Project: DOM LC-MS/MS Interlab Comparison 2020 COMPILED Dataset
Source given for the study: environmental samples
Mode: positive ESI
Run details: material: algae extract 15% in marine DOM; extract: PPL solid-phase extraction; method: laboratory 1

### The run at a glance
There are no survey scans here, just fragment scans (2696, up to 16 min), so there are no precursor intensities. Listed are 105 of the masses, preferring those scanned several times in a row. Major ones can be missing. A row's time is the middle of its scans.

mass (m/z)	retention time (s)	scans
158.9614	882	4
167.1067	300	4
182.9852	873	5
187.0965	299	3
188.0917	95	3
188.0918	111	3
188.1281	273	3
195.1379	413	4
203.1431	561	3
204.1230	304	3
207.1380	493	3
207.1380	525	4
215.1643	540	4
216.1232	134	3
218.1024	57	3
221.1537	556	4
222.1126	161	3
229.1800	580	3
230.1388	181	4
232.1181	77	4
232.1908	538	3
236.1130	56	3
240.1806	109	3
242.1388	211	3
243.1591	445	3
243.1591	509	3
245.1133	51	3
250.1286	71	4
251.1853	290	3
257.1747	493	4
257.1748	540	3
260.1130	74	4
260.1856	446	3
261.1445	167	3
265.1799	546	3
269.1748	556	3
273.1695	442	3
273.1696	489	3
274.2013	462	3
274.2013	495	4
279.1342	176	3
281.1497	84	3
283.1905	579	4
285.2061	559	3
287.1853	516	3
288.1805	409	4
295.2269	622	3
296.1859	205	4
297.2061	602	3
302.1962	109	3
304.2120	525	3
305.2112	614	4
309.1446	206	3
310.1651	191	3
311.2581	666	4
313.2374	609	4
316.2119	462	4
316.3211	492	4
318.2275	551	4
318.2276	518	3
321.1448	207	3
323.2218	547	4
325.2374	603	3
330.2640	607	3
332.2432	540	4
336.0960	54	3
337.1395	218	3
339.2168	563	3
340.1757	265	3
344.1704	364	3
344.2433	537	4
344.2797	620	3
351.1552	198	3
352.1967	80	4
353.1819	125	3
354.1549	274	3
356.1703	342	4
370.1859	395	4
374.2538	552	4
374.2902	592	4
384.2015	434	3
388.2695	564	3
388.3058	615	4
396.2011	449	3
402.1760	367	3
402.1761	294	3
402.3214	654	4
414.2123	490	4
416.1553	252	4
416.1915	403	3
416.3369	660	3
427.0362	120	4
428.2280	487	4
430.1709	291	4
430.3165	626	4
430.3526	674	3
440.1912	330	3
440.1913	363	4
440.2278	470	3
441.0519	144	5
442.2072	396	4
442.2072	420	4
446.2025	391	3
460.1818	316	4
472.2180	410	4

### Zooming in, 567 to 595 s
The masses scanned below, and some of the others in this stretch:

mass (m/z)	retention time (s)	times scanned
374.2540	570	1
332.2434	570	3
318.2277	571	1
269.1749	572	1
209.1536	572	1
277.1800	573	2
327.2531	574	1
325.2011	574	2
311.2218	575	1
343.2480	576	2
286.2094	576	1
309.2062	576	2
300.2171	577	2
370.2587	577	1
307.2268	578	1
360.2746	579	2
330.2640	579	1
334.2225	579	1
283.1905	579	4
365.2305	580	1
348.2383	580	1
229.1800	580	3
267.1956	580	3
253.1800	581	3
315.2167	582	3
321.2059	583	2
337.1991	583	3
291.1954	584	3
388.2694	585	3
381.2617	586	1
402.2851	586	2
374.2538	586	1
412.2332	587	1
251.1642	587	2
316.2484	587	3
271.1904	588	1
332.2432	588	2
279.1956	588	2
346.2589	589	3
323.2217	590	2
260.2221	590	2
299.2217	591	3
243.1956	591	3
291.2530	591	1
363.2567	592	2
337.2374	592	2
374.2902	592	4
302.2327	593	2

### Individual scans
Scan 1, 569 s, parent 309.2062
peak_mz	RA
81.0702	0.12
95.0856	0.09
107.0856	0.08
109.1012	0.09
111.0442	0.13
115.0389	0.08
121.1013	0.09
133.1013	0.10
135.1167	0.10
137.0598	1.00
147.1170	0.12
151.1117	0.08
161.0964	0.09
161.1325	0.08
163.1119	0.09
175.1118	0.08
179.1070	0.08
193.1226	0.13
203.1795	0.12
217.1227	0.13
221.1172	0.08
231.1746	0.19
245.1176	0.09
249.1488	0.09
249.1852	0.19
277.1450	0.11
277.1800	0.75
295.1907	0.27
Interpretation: Ion formula C18H29O4+; adduct and structure open. Estimated probability 0.98.
Assigned peaks:
- 295.1907 C17H27O4+ loss of CH2
- 277.1800 C17H25O3+ loss of CH4O
- 249.1852 C16H25O2+ loss of C2H4O2
- 249.1488 C15H21O3+ loss of C3H8O
- 231.1746 C16H23O+ loss of C2H6O3
- 221.1172 C13H17O3+ loss of C5H12O
- 203.1795 C15H23+
- 193.1226 C12H17O2+
- 179.1070 C11H15O2+
- 175.1118 C12H15O+
- 163.1119 C11H15O+
- 161.1325 C12H17+
- 161.0964 C11H13O+
- 151.1117 C10H15O+
- 147.1170 C11H15+
- 137.0598 C8H9O2+
- 135.1167 C10H15+
- 133.1013 C10H13+
- 121.1013 C9H13+
- 115.0389 C5H7O3+
- 111.0442 C6H7O2+
- 109.1012 C8H13+
- 107.0856 C8H11+
- 95.0856 C7H11+
- 81.0702 C6H9+

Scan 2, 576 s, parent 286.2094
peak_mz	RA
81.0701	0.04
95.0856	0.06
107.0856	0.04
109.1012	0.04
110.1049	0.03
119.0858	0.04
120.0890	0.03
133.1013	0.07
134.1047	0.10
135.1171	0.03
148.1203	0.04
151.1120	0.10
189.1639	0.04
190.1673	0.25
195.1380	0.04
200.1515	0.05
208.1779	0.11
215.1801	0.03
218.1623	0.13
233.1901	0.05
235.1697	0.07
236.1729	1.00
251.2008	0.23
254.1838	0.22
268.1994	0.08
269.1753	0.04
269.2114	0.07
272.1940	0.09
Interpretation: Neutral losses: CH4O to 254.1838. No confident formula. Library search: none.

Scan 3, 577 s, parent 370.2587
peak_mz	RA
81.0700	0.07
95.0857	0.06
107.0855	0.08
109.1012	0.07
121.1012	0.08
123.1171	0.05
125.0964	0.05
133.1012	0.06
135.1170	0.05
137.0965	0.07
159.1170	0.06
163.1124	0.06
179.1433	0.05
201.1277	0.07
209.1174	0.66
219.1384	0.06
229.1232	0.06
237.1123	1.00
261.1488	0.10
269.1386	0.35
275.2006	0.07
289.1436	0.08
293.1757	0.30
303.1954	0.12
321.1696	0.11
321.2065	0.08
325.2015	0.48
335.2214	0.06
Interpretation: Best ion formula, uncertain: C20H36NO5+. Estimated probability 0.58.
Assigned peaks:
- 335.2214 C20H31O4+ loss of H2O + NH3
- 325.2015 C18H29O5+ loss of C2H7N
- 321.2065 C19H29O4+
- 303.1954 C19H27O3+
- 293.1757 C17H25O4+
- 275.2006 C18H27O2+
- 269.1386 C14H21O5+
- 209.1174 C12H17O3+
- 201.1277 C14H17O+
- 179.1433 C12H19O+
- 163.1124 C11H15O+
- 159.1170 C12H15+
- 137.0965 C9H13O+
- 135.1170 C10H15+
- 133.1012 C10H13+
- 125.0964 C8H13O+
- 123.1171 C9H15+
- 121.1012 C9H13+
- 109.1012 C8H13+
- 107.0855 C8H11+
- 95.0857 C7H11+
- 81.0700 C6H9+

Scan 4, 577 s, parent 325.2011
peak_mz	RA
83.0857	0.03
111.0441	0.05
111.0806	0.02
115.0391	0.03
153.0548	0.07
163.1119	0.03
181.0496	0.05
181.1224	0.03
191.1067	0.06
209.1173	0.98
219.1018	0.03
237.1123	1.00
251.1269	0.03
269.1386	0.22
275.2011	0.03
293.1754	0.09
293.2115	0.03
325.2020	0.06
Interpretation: Best ion formula, uncertain: C18H29O5+. Estimated probability 0.84.
Assigned peaks:
- 325.2020 precursor
- 293.1754 C17H25O4+ loss of CH4O
- 269.1386 C14H21O5+ loss of C4H8
- 237.1123 C13H17O4+ loss of C5H12O
- 209.1173 C12H17O3+
- 191.1067 C12H15O2+
- 181.0496 C9H9O4+
- 153.0548 C8H9O3+
- 111.0441 C6H7O2+

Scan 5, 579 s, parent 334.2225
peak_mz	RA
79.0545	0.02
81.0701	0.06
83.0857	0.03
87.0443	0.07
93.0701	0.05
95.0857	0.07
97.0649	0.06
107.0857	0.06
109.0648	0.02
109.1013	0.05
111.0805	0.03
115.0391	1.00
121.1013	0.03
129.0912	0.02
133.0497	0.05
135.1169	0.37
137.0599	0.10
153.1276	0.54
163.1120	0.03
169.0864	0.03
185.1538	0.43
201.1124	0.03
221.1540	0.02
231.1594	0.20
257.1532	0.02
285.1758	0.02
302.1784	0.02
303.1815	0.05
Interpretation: Likely formula C16H28O6 ([M+NH4]+, ion C16H32NO6+). Estimated probability 0.93. Likely class: Fatty Acyls.
Assigned peaks:
- 231.1594 C12H23O4+
- 185.1538 C11H21O2+
- 153.1276 C10H17O+
- 137.0599 C8H9O2+
- 135.1169 C10H15+
- 133.0497 C5H9O4+
- 115.0391 C5H7O3+
- 109.1013 C8H13+
- 107.0857 C8H11+
- 97.0649 C6H9O+
- 95.0857 C7H11+
- 93.0701 C7H9+
- 87.0443 C4H7O2+
- 81.0701 C6H9+

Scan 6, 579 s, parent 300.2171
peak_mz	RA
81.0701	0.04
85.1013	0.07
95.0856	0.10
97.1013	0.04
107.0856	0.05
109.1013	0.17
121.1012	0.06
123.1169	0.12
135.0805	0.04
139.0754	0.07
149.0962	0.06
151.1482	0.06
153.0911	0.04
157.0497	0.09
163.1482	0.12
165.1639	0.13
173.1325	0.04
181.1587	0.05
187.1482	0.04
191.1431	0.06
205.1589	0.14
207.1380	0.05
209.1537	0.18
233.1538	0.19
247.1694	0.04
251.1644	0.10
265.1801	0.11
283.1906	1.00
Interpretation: Likely formula C16H26O4 ([M+NH4]+, ion C16H30NO4+). Estimated probability 1.00.
Assigned peaks:
- 283.1906 C16H27O4+ loss of NH3
- 265.1801 C16H25O3+ loss of H2O + NH3
- 251.1644 C15H23O3+
- 247.1694 C16H23O2+ loss of 2 H2O + NH3
- 233.1538 C15H21O2+
- 209.1537 C13H21O2+ loss of C3H9NO2
- 207.1380 C13H19O2+
- 205.1589 C14H21O+
- 191.1431 C13H19O+
- 187.1482 C14H19+
- 181.1587 C12H21O+
- 173.1325 C13H17+
- 165.1639 C12H21+
- 163.1482 C12H19+
- 157.0497 C7H9O4+
- 151.1482 C11H19+
- 149.0962 C10H13O+
- 139.0754 C8H11O2+
- 135.0805 C9H11O+
- 123.1169 C9H15+
- 121.1012 C9H13+
- 109.1013 C8H13+
- 107.0856 C8H11+
- 95.0856 C7H11+
- 85.1013 C6H13+

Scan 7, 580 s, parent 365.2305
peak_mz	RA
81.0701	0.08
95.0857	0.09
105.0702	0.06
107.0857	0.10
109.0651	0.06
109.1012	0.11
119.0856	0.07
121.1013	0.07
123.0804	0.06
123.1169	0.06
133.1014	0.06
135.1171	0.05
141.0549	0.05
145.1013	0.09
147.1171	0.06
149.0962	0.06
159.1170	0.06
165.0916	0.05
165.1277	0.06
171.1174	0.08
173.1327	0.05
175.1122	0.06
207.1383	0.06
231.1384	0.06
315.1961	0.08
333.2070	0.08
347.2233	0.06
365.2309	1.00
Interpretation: Best ion formula, uncertain: C19H34NaO5+. This ion alone may not settle the call. Estimated probability 0.66.
Assigned peaks:
- 365.2309 precursor
- 207.1383 C13H19O2+
- 175.1122 C12H15O+
- 173.1327 C13H17+
- 171.1174 C13H15+
- 165.1277 C11H17O+
- 165.0916 C10H13O2+
- 159.1170 C12H15+
- 149.0962 C10H13O+
- 147.1171 C11H15+
- 145.1013 C11H13+
- 141.0549 C7H9O3+
- 135.1171 C10H15+
- 133.1014 C10H13+
- 123.1169 C9H15+
- 123.0804 C8H11O+
- 121.1013 C9H13+
- 119.0856 C9H11+
- 109.1012 C8H13+
- 109.0651 C7H9O+
- 107.0857 C8H11+
- 105.0702 C8H9+
- 95.0857 C7H11+
- 81.0701 C6H9+

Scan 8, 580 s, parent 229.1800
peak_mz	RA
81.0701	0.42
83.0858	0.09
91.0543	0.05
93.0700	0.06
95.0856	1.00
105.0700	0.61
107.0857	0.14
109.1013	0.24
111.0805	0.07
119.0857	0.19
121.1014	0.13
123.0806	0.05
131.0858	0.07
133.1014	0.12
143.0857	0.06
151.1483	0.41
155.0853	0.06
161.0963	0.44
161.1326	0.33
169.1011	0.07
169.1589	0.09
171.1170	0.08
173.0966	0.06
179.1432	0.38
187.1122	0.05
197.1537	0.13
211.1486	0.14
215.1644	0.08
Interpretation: Likely formula C13H24O3 ([M+H]+, ion C13H25O3+). Estimated probability 0.92.
Assigned peaks:
- 215.1644 C12H23O3+ loss of CH2
- 197.1537 C12H21O2+ loss of CH4O
- 179.1432 C12H19O+
- 169.1589 C11H21O+ loss of C2H4O2
- 161.1326 C12H17+
- 151.1483 C11H19+ loss of C2H6O3
- 133.1014 C10H13+
- 131.0858 C10H11+
- 123.0806 C8H11O+
- 121.1014 C9H13+
- 119.0857 C9H11+
- 111.0805 C7H11O+
- 109.1013 C8H13+
- 107.0857 C8H11+
- 105.0700 C8H9+
- 95.0856 C7H11+
- 93.0700 C7H9+
- 91.0543 C7H7+
- 83.0858 C6H11+
- 81.0701 C6H9+

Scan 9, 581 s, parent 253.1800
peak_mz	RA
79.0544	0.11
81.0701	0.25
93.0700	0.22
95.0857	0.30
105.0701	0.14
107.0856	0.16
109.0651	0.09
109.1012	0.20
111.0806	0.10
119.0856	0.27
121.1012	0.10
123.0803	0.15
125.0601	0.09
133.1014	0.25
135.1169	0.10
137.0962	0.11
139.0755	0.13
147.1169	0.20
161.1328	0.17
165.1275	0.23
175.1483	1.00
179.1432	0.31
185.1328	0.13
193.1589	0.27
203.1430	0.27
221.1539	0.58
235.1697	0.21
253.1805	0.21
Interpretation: Ion formula C15H25O3+; adduct and structure open. Estimated probability 1.00.
Assigned peaks:
- 253.1805 precursor
- 235.1697 C15H23O2+ loss of H2O
- 221.1539 C14H21O2+ loss of CH4O
- 203.1430 C14H19O+
- 193.1589 C13H21O+ loss of C2H4O2
- 185.1328 C14H17+
- 179.1432 C12H19O+ loss of C3H6O2
- 175.1483 C13H19+ loss of C2H6O3
- 165.1275 C11H17O+ loss of C4H8O2
- 161.1328 C12H17+ loss of C3H8O3
- 147.1169 C11H15+
- 139.0755 C8H11O2+
- 137.0962 C9H13O+
- 135.1169 C10H15+
- 133.1014 C10H13+
- 125.0601 C7H9O2+
- 123.0803 C8H11O+
- 121.1012 C9H13+
- 119.0856 C9H11+
- 111.0806 C7H11O+
- 109.1012 C8H13+
- 109.0651 C7H9O+
- 107.0856 C8H11+
- 105.0701 C8H9+
- 95.0857 C7H11+
- 93.0700 C7H9+
- 81.0701 C6H9+
- 79.0544 C6H7+

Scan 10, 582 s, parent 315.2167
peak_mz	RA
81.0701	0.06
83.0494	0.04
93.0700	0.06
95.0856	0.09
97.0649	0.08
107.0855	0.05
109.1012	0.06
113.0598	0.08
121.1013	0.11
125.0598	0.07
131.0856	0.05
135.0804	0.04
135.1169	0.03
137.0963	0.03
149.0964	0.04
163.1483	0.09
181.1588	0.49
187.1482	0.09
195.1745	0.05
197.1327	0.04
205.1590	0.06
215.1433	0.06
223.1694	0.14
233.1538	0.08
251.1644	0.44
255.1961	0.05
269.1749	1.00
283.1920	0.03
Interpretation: Likely formula C17H30O5 ([M+H]+, ion C17H31O5+). Estimated probability 0.94.
Assigned peaks:
- 269.1749 C15H25O4+ loss of C2H6O
- 255.1961 C15H27O3+ loss of C2H4O2
- 251.1644 C15H23O3+
- 233.1538 C15H21O2+
- 223.1694 C14H23O2+ loss of C3H8O3
- 215.1433 C15H19O+
- 205.1590 C14H21O+
- 195.1745 C13H23O+
- 187.1482 C14H19+
- 181.1588 C12H21O+
- 163.1483 C12H19+
- 149.0964 C10H13O+
- 131.0856 C10H11+
- 125.0598 C7H9O2+
- 121.1013 C9H13+
- 113.0598 C6H9O2+
- 109.1012 C8H13+
- 107.0855 C8H11+
- 97.0649 C6H9O+
- 95.0856 C7H11+
- 93.0700 C7H9+
- 83.0494 C5H7O+
- 81.0701 C6H9+

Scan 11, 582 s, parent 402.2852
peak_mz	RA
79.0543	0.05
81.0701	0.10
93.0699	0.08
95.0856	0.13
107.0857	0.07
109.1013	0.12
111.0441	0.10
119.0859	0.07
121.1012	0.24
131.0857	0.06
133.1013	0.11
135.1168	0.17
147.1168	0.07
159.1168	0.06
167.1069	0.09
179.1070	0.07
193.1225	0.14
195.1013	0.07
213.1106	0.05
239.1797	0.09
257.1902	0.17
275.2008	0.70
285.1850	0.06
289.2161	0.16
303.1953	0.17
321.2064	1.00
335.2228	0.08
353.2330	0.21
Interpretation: Likely formula C21H36O6 ([M+NH4]+, ion C21H40NO6+). Estimated probability 0.99.
Assigned peaks:
- 353.2330 C20H33O5+
- 335.2228 C20H31O4+
- 321.2064 C19H29O4+
- 303.1953 C19H27O3+
- 289.2161 C19H29O2+
- 285.1850 C19H25O2+
- 275.2008 C18H27O2+
- 257.1902 C18H25O+
- 239.1797 C18H23+
- 195.1013 C11H15O3+
- 193.1225 C12H17O2+
- 179.1070 C11H15O2+
- 167.1069 C10H15O2+
- 159.1168 C12H15+
- 147.1168 C11H15+
- 135.1168 C10H15+
- 133.1013 C10H13+
- 131.0857 C10H11+
- 121.1012 C9H13+
- 119.0859 C9H11+
- 111.0441 C6H7O2+
- 109.1013 C8H13+
- 107.0857 C8H11+
- 95.0856 C7H11+
- 93.0699 C7H9+
- 81.0701 C6H9+
- 79.0543 C6H7+

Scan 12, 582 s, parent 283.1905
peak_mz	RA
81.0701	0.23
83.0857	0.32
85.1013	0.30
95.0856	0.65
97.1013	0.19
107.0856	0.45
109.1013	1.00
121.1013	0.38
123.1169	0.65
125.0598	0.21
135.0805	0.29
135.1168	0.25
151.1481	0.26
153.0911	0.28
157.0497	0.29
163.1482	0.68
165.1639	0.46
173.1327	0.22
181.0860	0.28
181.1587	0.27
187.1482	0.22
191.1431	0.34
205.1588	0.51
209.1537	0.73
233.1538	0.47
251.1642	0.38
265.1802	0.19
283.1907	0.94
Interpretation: Elutes with scan 6, and together they fit one molecule, C16H26O4, as [M+NH4]+ there and [M+H]+ here. So this ion is probably C16H27O4+.
Assigned peaks:
- 283.1907 precursor
- 265.1802 C16H25O3+ loss of H2O
- 251.1642 C15H23O3+ loss of CH4O
- 233.1538 C15H21O2+
- 209.1537 C13H21O2+ loss of C3H6O2
- 205.1588 C14H21O+ loss of C2H6O3
- 191.1431 C13H19O+ loss of C3H8O3
- 187.1482 C14H19+
- 181.1587 C12H21O+
- 181.0860 C10H13O3+
- 173.1327 C13H17+
- 165.1639 C12H21+
- 163.1482 C12H19+
- 157.0497 C7H9O4+
- 153.0911 C9H13O2+
- 151.1481 C11H19+
- 135.1168 C10H15+
- 135.0805 C9H11O+
- 125.0598 C7H9O2+
- 123.1169 C9H15+
- 121.1013 C9H13+
- 109.1013 C8H13+
- 107.0856 C8H11+
- 97.1013 C7H13+
- 95.0856 C7H11+
- 85.1013 C6H13+
- 83.0857 C6H11+
- 81.0701 C6H9+

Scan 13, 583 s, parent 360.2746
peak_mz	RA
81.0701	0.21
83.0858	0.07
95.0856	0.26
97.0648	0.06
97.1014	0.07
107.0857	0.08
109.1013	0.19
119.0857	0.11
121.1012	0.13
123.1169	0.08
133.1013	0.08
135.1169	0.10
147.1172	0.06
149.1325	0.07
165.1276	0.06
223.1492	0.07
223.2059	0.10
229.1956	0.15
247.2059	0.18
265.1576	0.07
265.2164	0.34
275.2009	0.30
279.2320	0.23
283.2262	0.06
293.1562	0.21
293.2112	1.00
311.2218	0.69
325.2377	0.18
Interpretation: Likely formula C19H34O5 ([M+NH4]+, ion C19H38NO5+). Estimated probability 0.97.
Assigned peaks:
- 325.2377 C19H33O4+ loss of H2O + NH3
- 311.2218 C18H31O4+
- 293.2112 C18H29O3+
- 283.2262 C17H31O3+ loss of C2H7NO2
- 279.2320 C18H31O2+
- 275.2009 C18H27O2+
- 265.2164 C17H29O2+
- 247.2059 C17H27O+
- 229.1956 C17H25+
- 223.2059 C15H27O+
- 165.1276 C11H17O+
- 149.1325 C11H17+
- 147.1172 C11H15+
- 135.1169 C10H15+
- 133.1013 C10H13+
- 123.1169 C9H15+
- 121.1012 C9H13+
- 119.0857 C9H11+
- 109.1013 C8H13+
- 107.0857 C8H11+
- 97.1014 C7H13+
- 97.0648 C6H9O+
- 95.0856 C7H11+
- 83.0858 C6H11+
- 81.0701 C6H9+

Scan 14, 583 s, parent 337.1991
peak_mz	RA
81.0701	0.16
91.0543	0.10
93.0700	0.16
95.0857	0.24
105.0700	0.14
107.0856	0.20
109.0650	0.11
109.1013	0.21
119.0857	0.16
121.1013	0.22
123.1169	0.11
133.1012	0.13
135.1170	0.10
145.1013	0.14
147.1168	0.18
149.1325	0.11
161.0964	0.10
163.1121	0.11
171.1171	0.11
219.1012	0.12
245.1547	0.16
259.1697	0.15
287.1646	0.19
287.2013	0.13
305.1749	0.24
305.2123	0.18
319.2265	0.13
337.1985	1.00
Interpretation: Comes out with scan 10, and the two masses fit one molecule, C17H30O5, as [M+H]+ there and [M+Na]+ here. The ion is then C17H30NaO5+.
Assigned peaks:
- 337.1985 precursor
- 259.1697 C17H23O2+
- 245.1547 C16H21O2+
- 171.1171 C13H15+
- 163.1121 C11H15O+
- 161.0964 C11H13O+
- 149.1325 C11H17+
- 147.1168 C11H15+
- 145.1013 C11H13+
- 135.1170 C10H15+
- 133.1012 C10H13+
- 123.1169 C9H15+
- 121.1013 C9H13+
- 119.0857 C9H11+
- 109.1013 C8H13+
- 109.0650 C7H9O+
- 107.0856 C8H11+
- 105.0700 C8H9+
- 95.0857 C7H11+
- 93.0700 C7H9+
- 91.0543 C7H7+
- 81.0701 C6H9+

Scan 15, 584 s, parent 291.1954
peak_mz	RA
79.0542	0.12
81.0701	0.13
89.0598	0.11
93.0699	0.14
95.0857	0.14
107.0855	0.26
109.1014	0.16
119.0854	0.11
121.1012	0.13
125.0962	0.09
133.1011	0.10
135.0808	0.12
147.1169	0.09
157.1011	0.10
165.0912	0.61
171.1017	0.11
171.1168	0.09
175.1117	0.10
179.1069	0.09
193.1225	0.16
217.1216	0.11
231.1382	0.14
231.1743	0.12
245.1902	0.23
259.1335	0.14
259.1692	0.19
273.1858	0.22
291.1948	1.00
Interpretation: Ion formula C18H27O3+; adduct and structure open. Estimated probability 1.00.
Assigned peaks:
- 291.1948 precursor
- 273.1858 C18H25O2+ loss of H2O
- 259.1692 C17H23O2+ loss of CH4O
- 245.1902 C17H25O+ loss of CH2O2
- 231.1743 C16H23O+ loss of C2H4O2
- 231.1382 C15H19O2+ loss of C3H8O
- 217.1216 C14H17O2+ loss of C4H10O
- 193.1225 C12H17O2+ loss of C6H10O
- 179.1069 C11H15O2+
- 175.1117 C12H15O+
- 171.1168 C13H15+
- 171.1017 C9H15O3+
- 165.0912 C10H13O2+
- 157.1011 C12H13+
- 147.1169 C11H15+
- 135.0808 C9H11O+
- 133.1011 C10H13+
- 125.0962 C8H13O+
- 121.1012 C9H13+
- 119.0854 C9H11+
- 109.1014 C8H13+
- 107.0855 C8H11+
- 95.0857 C7H11+
- 93.0699 C7H9+
- 81.0701 C6H9+
- 79.0542 C6H7+

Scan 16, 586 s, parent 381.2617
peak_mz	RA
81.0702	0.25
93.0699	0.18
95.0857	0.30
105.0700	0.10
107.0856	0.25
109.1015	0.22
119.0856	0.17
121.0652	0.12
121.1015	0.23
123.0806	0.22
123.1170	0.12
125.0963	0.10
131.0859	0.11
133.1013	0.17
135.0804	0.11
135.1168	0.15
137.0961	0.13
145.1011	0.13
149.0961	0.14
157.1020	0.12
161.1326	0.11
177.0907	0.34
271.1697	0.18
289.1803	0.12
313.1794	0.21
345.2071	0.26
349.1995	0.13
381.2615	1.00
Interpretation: By mass alone: 161.1326 C12H17+, 149.0961 C10H13O+, 145.1011 C11H13+, 137.0961 C9H13O+, 135.1168 C10H15+, 135.0804 C9H11O+, 133.1013 C10H13+, 131.0859 C10H11+, 125.0963 C8H13O+, 123.1170 C9H15+, 123.0806 C8H11O+, 121.1015 C9H13+, 121.0652 C8H9O+, 119.0856 C9H11+, 109.1015 C8H13+, 107.0856 C8H11+, 105.0700 C8H9+, 95.0857 C7H11+, 93.0699 C7H9+, 81.0702 C6H9+. No confident formula. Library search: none.

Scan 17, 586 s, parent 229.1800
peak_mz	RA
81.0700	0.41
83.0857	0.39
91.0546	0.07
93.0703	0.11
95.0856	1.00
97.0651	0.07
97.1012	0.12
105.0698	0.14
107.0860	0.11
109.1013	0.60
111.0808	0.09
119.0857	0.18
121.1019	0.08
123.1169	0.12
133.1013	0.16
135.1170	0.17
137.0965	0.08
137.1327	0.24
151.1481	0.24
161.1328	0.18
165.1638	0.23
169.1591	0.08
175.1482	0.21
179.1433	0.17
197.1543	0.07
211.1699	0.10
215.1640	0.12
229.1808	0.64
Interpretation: Ion formula C13H25O3+; adduct and structure open. Estimated probability 1.00.
Assigned peaks:
- 229.1808 precursor
- 215.1640 C12H23O3+ loss of CH2
- 211.1699 C13H23O2+ loss of H2O
- 197.1543 C12H21O2+ loss of CH4O
- 179.1433 C12H19O+
- 175.1482 C13H19+ loss of 3 H2O
- 169.1591 C11H21O+ loss of C2H4O2
- 165.1638 C12H21+ loss of CH2O2 + H2O
- 161.1328 C12H17+
- 151.1481 C11H19+ loss of C2H6O3
- 137.1327 C10H17+ loss of C3H8O3
- 135.1170 C10H15+
- 133.1013 C10H13+
- 123.1169 C9H15+
- 121.1019 C9H13+
- 119.0857 C9H11+
- 111.0808 C7H11O+
- 109.1013 C8H13+
- 107.0860 C8H11+
- 105.0698 C8H9+
- 97.1012 C7H13+
- 97.0651 C6H9O+
- 95.0856 C7H11+
- 93.0703 C7H9+
- 91.0546 C7H7+
- 83.0857 C6H11+
- 81.0700 C6H9+

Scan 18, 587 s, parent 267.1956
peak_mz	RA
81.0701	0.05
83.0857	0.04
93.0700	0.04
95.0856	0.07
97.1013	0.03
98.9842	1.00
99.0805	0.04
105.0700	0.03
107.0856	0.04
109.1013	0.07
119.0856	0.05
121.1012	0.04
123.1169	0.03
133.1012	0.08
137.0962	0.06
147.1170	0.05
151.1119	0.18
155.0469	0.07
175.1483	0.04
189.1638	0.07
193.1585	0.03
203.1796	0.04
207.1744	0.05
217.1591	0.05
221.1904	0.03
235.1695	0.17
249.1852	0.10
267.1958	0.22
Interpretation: Ion formula C16H27O3+; adduct and structure open. May be an in-source fragment. Some main peaks are unassigned, so the spectrum may be mixed.

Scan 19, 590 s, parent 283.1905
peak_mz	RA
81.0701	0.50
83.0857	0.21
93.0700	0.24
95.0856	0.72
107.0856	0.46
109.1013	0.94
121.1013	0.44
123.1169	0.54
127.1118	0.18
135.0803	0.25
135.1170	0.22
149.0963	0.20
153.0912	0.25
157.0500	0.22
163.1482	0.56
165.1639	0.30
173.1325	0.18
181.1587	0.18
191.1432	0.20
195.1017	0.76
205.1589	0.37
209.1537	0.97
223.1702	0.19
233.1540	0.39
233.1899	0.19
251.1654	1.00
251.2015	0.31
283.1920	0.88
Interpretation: Elutes with scan 6, and the two masses fit one molecule, C16H26O4, as [M+NH4]+ there and [M+H]+ here. The ion is then C16H27O4+.
Assigned peaks:
- 283.1920 precursor
- 251.1654 C15H23O3+ loss of CH4O
- 233.1540 C15H21O2+
- 223.1702 C14H23O2+ loss of C2H4O2
- 209.1537 C13H21O2+ loss of C3H6O2
- 205.1589 C14H21O+ loss of C2H6O3
- 195.1017 C11H15O3+ loss of C5H12O
- 191.1432 C13H19O+ loss of C3H8O3
- 181.1587 C12H21O+
- 173.1325 C13H17+
- 165.1639 C12H21+
- 163.1482 C12H19+
- 157.0500 C7H9O4+
- 153.0912 C9H13O2+
- 149.0963 C10H13O+
- 135.1170 C10H15+
- 135.0803 C9H11O+
- 127.1118 C8H15O+
- 123.1169 C9H15+
- 121.1013 C9H13+
- 109.1013 C8H13+
- 107.0856 C8H11+
- 95.0856 C7H11+
- 93.0700 C7H9+
- 83.0857 C6H11+
- 81.0701 C6H9+

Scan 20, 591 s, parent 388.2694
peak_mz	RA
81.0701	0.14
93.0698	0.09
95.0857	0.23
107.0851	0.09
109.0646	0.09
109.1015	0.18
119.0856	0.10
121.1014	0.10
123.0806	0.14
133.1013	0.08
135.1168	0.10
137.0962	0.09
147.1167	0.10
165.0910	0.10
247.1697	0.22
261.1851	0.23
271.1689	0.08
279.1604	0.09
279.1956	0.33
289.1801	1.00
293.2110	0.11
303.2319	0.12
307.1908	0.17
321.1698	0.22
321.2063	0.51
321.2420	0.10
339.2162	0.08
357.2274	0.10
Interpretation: Likely formula C20H34O6 ([M+NH4]+, ion C20H38NO6+). Estimated probability 0.95.
Assigned peaks:
- 357.2274 C19H33O6+ loss of CH5N
- 339.2162 C19H31O5+
- 321.2063 C19H29O4+
- 307.1908 C18H27O4+
- 293.2110 C18H29O3+
- 289.1801 C18H25O3+
- 279.1956 C17H27O3+
- 271.1689 C18H23O2+
- 261.1851 C17H25O2+
- 165.0910 C10H13O2+
- 147.1167 C11H15+
- 137.0962 C9H13O+
- 135.1168 C10H15+
- 133.1013 C10H13+
- 123.0806 C8H11O+
- 121.1014 C9H13+
- 119.0856 C9H11+
- 109.1015 C8H13+
- 109.0646 C7H9O+
- 107.0851 C8H11+
- 95.0857 C7H11+
- 93.0698 C7H9+
- 81.0701 C6H9+

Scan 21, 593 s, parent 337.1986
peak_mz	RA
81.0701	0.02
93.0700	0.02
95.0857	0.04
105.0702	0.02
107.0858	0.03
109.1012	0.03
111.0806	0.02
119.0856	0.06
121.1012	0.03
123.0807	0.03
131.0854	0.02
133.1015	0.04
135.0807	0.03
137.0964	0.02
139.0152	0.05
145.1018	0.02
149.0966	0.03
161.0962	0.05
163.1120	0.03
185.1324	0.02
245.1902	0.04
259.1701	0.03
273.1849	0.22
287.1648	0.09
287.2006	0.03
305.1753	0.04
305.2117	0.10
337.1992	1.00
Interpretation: Appears at about the same time as scan 10, and together they fit one molecule, C17H30O5, as [M+H]+ there and [M+Na]+ here. The ion is then C17H30NaO5+.
Assigned peaks:
- 337.1992 precursor
- 259.1701 C17H23O2+
- 245.1902 C17H25O+
- 185.1324 C14H17+
- 163.1120 C11H15O+
- 161.0962 C11H13O+
- 149.0966 C10H13O+
- 145.1018 C11H13+
- 137.0964 C9H13O+
- 135.0807 C9H11O+
- 133.1015 C10H13+
- 131.0854 C10H11+
- 123.0807 C8H11O+
- 121.1012 C9H13+
- 119.0856 C9H11+
- 111.0806 C7H11O+
- 109.1012 C8H13+
- 107.0858 C8H11+
- 105.0702 C8H9+
- 95.0857 C7H11+
- 93.0700 C7H9+
- 81.0701 C6H9+

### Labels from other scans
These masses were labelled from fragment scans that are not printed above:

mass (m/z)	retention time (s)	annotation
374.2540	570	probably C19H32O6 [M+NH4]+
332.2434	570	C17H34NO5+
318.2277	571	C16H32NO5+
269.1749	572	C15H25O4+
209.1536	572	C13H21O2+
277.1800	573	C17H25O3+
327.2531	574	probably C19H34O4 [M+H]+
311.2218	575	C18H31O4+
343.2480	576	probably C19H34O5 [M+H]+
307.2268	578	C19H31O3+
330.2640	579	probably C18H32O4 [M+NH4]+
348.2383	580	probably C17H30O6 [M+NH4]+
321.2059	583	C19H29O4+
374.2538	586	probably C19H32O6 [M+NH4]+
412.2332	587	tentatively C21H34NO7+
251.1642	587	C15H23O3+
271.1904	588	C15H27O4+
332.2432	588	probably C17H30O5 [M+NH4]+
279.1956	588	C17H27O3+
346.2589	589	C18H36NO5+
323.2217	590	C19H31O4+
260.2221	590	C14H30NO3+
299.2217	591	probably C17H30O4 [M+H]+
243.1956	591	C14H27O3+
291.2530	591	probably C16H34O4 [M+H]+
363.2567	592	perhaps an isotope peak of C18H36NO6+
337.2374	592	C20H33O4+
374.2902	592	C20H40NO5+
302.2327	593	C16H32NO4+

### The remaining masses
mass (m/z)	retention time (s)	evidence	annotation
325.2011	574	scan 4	tentatively C18H29O5+
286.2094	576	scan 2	unlabelled
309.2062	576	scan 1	C18H29O4+, in a PEG-type series, so probably a contaminant
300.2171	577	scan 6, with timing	probably [M+NH4]+ of the molecule that gives 283.1905 (C16H26O4)
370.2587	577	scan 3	tentatively C20H36NO5+
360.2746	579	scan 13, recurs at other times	probably C19H34O5 [M+NH4]+ (perhaps background, or a peak's tail)
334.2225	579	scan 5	probably C16H28O6 [M+NH4]+
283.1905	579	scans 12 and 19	probably C16H26O4 [M+H]+
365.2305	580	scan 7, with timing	probably [M+Na]+ of the molecule that gives 343.2480 (C19H34O5)
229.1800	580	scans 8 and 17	probably C13H24O3 [M+H]+
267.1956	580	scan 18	probably C16H27O3+ (the spectrum may be mixed)
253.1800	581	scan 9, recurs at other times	C15H25O3+ (perhaps background, or a peak's tail)
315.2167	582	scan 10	probably C17H30O5 [M+H]+
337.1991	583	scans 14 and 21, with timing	probably [M+Na]+ of the molecule that gives 315.2167 (C17H30O5)
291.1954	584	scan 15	C18H27O3+
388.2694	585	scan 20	probably C20H34O6 [M+NH4]+
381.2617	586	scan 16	unlabelled
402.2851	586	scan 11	probably C21H36O6 [M+NH4]+
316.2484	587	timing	probably [M+NH4]+ of the molecule that gives 299.2217 (C17H30O4)

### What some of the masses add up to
- At 576 s, 2 masses probably come from one molecule, C19H34O5: 343.2480 [M+H]+ and 365.2305 [M+Na]+.
- At 579 s, 2 masses probably come from one molecule, C16H26O4: 283.1905 [M+H]+ and 300.2171 [M+NH4]+.
- At 582 s, 2 masses probably come from one molecule, C17H30O5: 315.2167 [M+H]+ and 337.1991 [M+Na]+.
- At 591 s, 2 masses probably come from one molecule, C17H30O4: 299.2217 [M+H]+ and 316.2484 [M+NH4]+.